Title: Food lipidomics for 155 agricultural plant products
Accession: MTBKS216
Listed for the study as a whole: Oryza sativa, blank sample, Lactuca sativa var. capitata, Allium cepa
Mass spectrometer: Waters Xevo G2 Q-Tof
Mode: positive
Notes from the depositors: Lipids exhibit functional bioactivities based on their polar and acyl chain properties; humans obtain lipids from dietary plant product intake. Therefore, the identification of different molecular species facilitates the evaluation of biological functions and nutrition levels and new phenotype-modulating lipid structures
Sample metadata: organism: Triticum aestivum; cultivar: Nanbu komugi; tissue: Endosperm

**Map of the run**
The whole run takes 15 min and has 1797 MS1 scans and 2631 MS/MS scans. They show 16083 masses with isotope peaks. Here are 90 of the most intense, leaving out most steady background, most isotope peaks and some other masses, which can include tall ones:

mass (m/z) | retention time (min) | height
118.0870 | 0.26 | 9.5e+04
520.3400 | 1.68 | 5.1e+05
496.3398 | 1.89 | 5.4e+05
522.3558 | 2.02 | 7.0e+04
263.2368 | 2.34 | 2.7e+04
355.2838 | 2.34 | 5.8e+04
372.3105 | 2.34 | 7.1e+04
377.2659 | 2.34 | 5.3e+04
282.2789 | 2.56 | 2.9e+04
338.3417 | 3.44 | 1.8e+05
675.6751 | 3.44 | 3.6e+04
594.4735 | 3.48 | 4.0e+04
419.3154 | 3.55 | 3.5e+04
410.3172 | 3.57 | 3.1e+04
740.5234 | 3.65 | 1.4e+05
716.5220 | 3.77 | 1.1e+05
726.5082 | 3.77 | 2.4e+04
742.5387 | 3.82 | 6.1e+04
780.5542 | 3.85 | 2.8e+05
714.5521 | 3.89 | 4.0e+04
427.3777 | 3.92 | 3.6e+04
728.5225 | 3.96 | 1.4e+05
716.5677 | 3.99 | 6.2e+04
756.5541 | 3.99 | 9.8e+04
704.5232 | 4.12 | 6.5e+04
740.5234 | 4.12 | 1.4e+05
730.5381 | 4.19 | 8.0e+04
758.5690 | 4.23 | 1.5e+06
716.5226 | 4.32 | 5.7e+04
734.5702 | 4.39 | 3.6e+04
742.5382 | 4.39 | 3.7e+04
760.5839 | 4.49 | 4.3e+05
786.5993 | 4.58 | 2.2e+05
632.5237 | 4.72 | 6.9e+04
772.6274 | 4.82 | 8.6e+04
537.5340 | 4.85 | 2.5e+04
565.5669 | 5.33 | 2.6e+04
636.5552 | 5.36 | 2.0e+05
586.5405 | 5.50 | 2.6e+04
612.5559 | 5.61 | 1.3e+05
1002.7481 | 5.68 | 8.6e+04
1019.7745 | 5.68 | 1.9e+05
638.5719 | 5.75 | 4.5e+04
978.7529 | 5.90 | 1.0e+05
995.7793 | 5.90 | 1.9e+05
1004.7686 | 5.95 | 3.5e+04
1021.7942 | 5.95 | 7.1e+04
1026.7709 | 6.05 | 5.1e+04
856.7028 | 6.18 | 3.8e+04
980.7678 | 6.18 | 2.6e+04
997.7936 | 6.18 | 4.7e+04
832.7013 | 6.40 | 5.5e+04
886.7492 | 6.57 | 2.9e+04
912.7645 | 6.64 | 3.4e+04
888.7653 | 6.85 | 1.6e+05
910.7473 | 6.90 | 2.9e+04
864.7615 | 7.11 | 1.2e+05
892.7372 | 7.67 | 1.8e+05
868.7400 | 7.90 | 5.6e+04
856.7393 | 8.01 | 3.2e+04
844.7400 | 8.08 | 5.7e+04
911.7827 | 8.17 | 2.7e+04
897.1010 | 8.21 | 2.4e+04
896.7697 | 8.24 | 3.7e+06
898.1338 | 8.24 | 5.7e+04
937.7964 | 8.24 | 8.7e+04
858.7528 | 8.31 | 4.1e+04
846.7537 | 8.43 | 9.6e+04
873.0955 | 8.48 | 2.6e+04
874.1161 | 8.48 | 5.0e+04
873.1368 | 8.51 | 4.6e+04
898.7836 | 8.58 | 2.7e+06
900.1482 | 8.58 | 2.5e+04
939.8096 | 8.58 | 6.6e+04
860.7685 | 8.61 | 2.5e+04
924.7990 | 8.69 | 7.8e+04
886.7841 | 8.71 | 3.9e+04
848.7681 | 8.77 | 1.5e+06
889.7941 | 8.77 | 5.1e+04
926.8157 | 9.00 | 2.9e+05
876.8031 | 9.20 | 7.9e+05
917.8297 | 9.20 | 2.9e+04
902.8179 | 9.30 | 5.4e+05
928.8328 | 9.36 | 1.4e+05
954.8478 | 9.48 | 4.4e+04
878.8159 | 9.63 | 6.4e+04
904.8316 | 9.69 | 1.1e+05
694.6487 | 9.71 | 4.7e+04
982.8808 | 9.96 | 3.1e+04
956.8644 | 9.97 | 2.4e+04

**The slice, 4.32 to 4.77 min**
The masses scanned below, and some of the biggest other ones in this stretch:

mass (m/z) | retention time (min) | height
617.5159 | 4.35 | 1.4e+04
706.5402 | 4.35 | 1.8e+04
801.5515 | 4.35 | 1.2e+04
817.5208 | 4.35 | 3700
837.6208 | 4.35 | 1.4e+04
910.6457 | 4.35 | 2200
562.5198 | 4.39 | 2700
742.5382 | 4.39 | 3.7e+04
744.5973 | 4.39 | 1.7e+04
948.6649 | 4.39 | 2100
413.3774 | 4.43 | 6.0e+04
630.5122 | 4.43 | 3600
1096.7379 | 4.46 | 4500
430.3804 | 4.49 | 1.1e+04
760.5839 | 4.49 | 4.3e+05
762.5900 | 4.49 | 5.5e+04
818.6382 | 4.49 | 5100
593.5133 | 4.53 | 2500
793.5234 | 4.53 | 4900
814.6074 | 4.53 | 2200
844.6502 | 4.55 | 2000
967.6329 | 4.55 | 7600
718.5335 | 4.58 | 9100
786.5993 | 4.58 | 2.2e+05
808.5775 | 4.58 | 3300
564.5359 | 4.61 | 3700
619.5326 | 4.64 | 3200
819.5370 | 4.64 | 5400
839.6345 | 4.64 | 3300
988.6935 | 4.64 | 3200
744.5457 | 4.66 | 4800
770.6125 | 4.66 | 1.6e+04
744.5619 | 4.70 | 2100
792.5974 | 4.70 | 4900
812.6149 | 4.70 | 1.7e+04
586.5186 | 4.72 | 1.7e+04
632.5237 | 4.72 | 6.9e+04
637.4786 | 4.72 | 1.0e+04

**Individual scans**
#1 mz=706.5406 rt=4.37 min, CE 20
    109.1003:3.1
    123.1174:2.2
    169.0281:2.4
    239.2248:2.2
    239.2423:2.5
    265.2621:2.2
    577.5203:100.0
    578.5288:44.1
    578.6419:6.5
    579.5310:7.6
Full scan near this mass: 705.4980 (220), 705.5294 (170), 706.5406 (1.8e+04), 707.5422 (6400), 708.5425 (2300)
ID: The ion is C38H77NO8P+. Likely class: Glycerophospholipids.
Peak formulas, by exact mass: m/z 577.5203 C37H69O4+ | m/z 578.5288 C33H73NO4P+

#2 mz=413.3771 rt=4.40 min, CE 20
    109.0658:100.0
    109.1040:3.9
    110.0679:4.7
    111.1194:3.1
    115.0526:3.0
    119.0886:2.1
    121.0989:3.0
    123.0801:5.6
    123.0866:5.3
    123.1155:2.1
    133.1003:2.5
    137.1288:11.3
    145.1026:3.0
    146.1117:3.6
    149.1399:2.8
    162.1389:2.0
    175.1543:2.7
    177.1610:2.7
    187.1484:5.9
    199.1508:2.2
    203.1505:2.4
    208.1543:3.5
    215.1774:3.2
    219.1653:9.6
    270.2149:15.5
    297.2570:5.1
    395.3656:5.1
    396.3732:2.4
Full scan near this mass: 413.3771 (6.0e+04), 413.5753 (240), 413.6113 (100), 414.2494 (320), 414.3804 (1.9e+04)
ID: Ion formula probably C29H49O+. Likely class: Steroids and steroid derivatives.
Peak formulas, by exact mass: m/z 109.0658 C7H9O+ | m/z 123.0801 C8H11O+ | m/z 187.1484 C14H19+ | m/z 297.2570 C22H33+ | m/z 395.3656 C29H47+
Candidates for C29H48O [M+H]+, with the chance of each: CCC1CC2=CC(=O)CCC2(C)C2CCC3(C)C(C(C)CCCC(C)C)CCC3C12: 7% | CC(C)CCCC(C)C1CCC2C3C(CCC12C)C1(C)CCC(=O)C=C1CC3(C)C: 7% | something else: 86%

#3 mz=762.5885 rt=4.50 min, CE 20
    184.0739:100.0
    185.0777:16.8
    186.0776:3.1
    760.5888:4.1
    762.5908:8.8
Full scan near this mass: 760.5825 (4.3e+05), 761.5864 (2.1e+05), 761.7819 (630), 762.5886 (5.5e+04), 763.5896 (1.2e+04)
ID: Probably PC 34:1, C42H82NO8P, as [M+H]+. What was isolated is the M+2 isotope of that ion.

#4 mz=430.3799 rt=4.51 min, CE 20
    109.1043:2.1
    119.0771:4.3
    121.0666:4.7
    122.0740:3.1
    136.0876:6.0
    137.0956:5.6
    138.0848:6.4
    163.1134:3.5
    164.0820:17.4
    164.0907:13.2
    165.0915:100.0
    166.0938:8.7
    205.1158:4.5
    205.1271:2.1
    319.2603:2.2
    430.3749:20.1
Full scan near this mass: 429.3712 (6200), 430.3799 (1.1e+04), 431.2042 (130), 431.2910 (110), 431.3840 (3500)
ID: Candidate ion formulas, none certain: C25H53NO2P+, score 0.08.

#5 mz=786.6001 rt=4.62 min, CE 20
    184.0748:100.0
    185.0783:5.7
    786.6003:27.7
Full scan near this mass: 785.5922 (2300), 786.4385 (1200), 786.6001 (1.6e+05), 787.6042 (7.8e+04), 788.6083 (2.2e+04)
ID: The ion is C44H85NO8P+. Likely class: Glycerophospholipids.

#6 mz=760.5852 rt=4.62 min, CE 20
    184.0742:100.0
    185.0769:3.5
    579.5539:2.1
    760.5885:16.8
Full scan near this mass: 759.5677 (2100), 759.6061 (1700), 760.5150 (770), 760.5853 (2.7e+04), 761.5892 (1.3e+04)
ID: phosphatidylcholine; PC 34:1; C42H82NO8P; [M+H]+. Only the total of carbons and double bonds is known.

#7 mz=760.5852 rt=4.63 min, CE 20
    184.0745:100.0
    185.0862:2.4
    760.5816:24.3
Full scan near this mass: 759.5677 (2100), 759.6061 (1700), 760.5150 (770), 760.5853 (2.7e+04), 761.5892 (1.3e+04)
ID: phosphatidylcholine; PC 34:1; C42H82NO8P; [M+H]+. Sum composition; the individual chains are not resolved.

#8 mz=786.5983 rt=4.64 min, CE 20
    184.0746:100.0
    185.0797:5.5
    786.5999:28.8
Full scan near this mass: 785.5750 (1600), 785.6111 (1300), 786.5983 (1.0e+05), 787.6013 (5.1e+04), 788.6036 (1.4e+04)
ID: The ion is C44H85NO8P+. Likely class: Glycerophospholipids.

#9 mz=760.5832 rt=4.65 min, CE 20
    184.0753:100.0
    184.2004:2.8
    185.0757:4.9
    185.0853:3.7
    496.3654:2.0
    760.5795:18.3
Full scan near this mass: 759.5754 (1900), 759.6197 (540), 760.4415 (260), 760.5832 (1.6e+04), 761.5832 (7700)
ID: PC 34:1, C42H82NO8P, [M+H]+; phosphatidylcholine by its class-specific fragments.
Peak formulas, by exact mass: m/z 184.0753 C12H10NO+ | m/z 760.5795 C42H83NO8P+ precursor

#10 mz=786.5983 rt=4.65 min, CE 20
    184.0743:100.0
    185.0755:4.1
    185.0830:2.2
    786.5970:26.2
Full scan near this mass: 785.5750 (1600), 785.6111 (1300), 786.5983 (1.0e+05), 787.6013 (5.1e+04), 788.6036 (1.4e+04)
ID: The ion is C44H85NO8P+. Likely class: Glycerophospholipids.

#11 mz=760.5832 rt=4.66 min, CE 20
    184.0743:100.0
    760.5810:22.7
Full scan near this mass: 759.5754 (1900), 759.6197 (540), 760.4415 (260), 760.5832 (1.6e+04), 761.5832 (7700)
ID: Level 3: PC 34:1 | C42H82NO8P | [M+H]+. Only the total of carbons and double bonds is known.

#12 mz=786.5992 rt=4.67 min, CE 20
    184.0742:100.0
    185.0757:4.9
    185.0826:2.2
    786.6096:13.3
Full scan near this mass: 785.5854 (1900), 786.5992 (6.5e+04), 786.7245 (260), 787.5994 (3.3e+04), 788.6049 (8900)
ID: phosphatidylcholine; PC 36:2; C44H84NO8P; [M+H]+.

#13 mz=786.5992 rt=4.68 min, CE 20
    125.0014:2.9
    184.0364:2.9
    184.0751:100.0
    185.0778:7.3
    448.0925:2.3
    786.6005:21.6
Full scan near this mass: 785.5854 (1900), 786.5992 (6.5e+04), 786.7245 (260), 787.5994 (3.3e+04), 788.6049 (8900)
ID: [M+H]+ of PC 36:2, C44H84NO8P (rule-based lipid annotation).
Peak formulas, by exact mass: m/z 184.0751 C12H10NO+ | m/z 786.6005 C44H85NO8P+ precursor

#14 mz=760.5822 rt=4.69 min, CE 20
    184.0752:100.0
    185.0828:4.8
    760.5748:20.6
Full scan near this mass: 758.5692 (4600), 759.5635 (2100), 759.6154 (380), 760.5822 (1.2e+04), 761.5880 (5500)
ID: Level 3: PC 34:1 | C42H82NO8P | [M+H]+.
Peak formulas, by exact mass: m/z 184.0752 C12H10NO+

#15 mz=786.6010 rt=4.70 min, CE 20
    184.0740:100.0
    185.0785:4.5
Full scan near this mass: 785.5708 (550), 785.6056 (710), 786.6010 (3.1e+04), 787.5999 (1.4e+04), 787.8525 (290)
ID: The ion is C44H85NO8P+. Likely class: Glycerophospholipids.
Peak formulas, by exact mass: m/z 184.0740 C5H15NO4P+

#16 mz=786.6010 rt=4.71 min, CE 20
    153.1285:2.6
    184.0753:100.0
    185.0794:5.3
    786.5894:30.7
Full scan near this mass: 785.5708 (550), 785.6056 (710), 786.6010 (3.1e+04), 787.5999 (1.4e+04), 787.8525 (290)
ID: Fragments are those of a phosphatidylcholine. Mass fits PC 36:2, C44H84NO8P, as [M+H]+. Sum composition; the individual chains are not resolved.
Peak formulas, by exact mass: m/z 184.0753 C12H10NO+

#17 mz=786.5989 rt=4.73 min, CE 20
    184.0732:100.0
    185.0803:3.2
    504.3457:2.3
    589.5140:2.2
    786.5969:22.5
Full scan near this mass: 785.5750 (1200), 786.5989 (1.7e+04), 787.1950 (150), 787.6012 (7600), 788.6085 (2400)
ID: phosphatidylcholine; PC 36:2; C44H84NO8P; [M+H]+. Only the total of carbons and double bonds is known.
Peak formulas, by exact mass: m/z 184.0732 C5H15NO4P+ | m/z 786.5969 C44H85NO8P+ precursor

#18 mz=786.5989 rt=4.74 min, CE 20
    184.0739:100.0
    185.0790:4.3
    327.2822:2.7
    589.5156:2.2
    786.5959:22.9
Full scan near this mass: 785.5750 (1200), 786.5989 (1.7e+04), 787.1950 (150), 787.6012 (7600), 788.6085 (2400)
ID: [M+H]+ of PC 36:2, C44H84NO8P (rule-based lipid annotation).
Peak formulas, by exact mass: m/z 184.0739 C5H15NO4P+ | m/z 786.5959 C44H85NO8P+ precursor

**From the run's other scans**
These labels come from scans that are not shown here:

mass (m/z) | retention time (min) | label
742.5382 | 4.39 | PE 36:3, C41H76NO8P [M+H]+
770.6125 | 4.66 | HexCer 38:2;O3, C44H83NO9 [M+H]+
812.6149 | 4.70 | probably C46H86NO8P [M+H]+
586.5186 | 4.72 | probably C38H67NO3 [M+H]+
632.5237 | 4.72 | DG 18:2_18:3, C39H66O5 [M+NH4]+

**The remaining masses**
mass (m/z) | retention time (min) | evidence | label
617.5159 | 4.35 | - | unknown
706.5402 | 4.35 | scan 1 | C38H77NO8P+
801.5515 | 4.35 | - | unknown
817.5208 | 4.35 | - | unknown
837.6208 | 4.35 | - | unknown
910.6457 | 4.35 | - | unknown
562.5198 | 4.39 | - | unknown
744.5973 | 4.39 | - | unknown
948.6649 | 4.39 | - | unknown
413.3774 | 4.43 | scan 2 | tentatively C29H49O+
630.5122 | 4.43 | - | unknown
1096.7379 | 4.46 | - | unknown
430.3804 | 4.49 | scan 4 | unknown
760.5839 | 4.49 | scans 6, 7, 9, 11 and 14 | PC 34:1, C42H82NO8P [M+H]+
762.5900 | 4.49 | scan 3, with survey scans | probably an isotope peak of 760.5839
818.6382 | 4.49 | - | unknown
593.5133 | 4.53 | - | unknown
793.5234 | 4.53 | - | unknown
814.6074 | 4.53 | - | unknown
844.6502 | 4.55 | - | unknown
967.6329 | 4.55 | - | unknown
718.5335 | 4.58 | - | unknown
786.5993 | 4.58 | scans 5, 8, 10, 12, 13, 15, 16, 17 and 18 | PC 36:2, C44H84NO8P [M+H]+
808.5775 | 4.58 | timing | probably [M+Na]+ of the molecule that gives 786.5993 (PC 36:2)
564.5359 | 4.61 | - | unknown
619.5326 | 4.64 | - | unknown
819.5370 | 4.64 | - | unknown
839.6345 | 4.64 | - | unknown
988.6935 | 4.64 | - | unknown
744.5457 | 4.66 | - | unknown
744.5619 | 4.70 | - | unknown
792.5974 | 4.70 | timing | probably [M+Na]+ of the molecule that gives 770.6125 (HexCer 38:2;O3)
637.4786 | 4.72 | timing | probably [M+Na]+ of the molecule that gives 632.5237 (DG 18:2_18:3)

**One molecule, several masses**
- At 4.58 min, 2 masses probably come from one molecule, PC 36:2 (C44H84NO8P): 786.5993 [M+H]+ and 808.5775 [M+Na]+.
- At 4.66 min, 2 masses probably come from one molecule, HexCer 38:2;O3 (C44H83NO9): 770.6125 [M+H]+ and 792.5974 [M+Na]+.
- At 4.72 min, 2 masses probably come from one molecule, DG 18:2_18:3 (C39H66O5): 632.5237 [M+NH4]+ and 637.4786 [M+Na]+.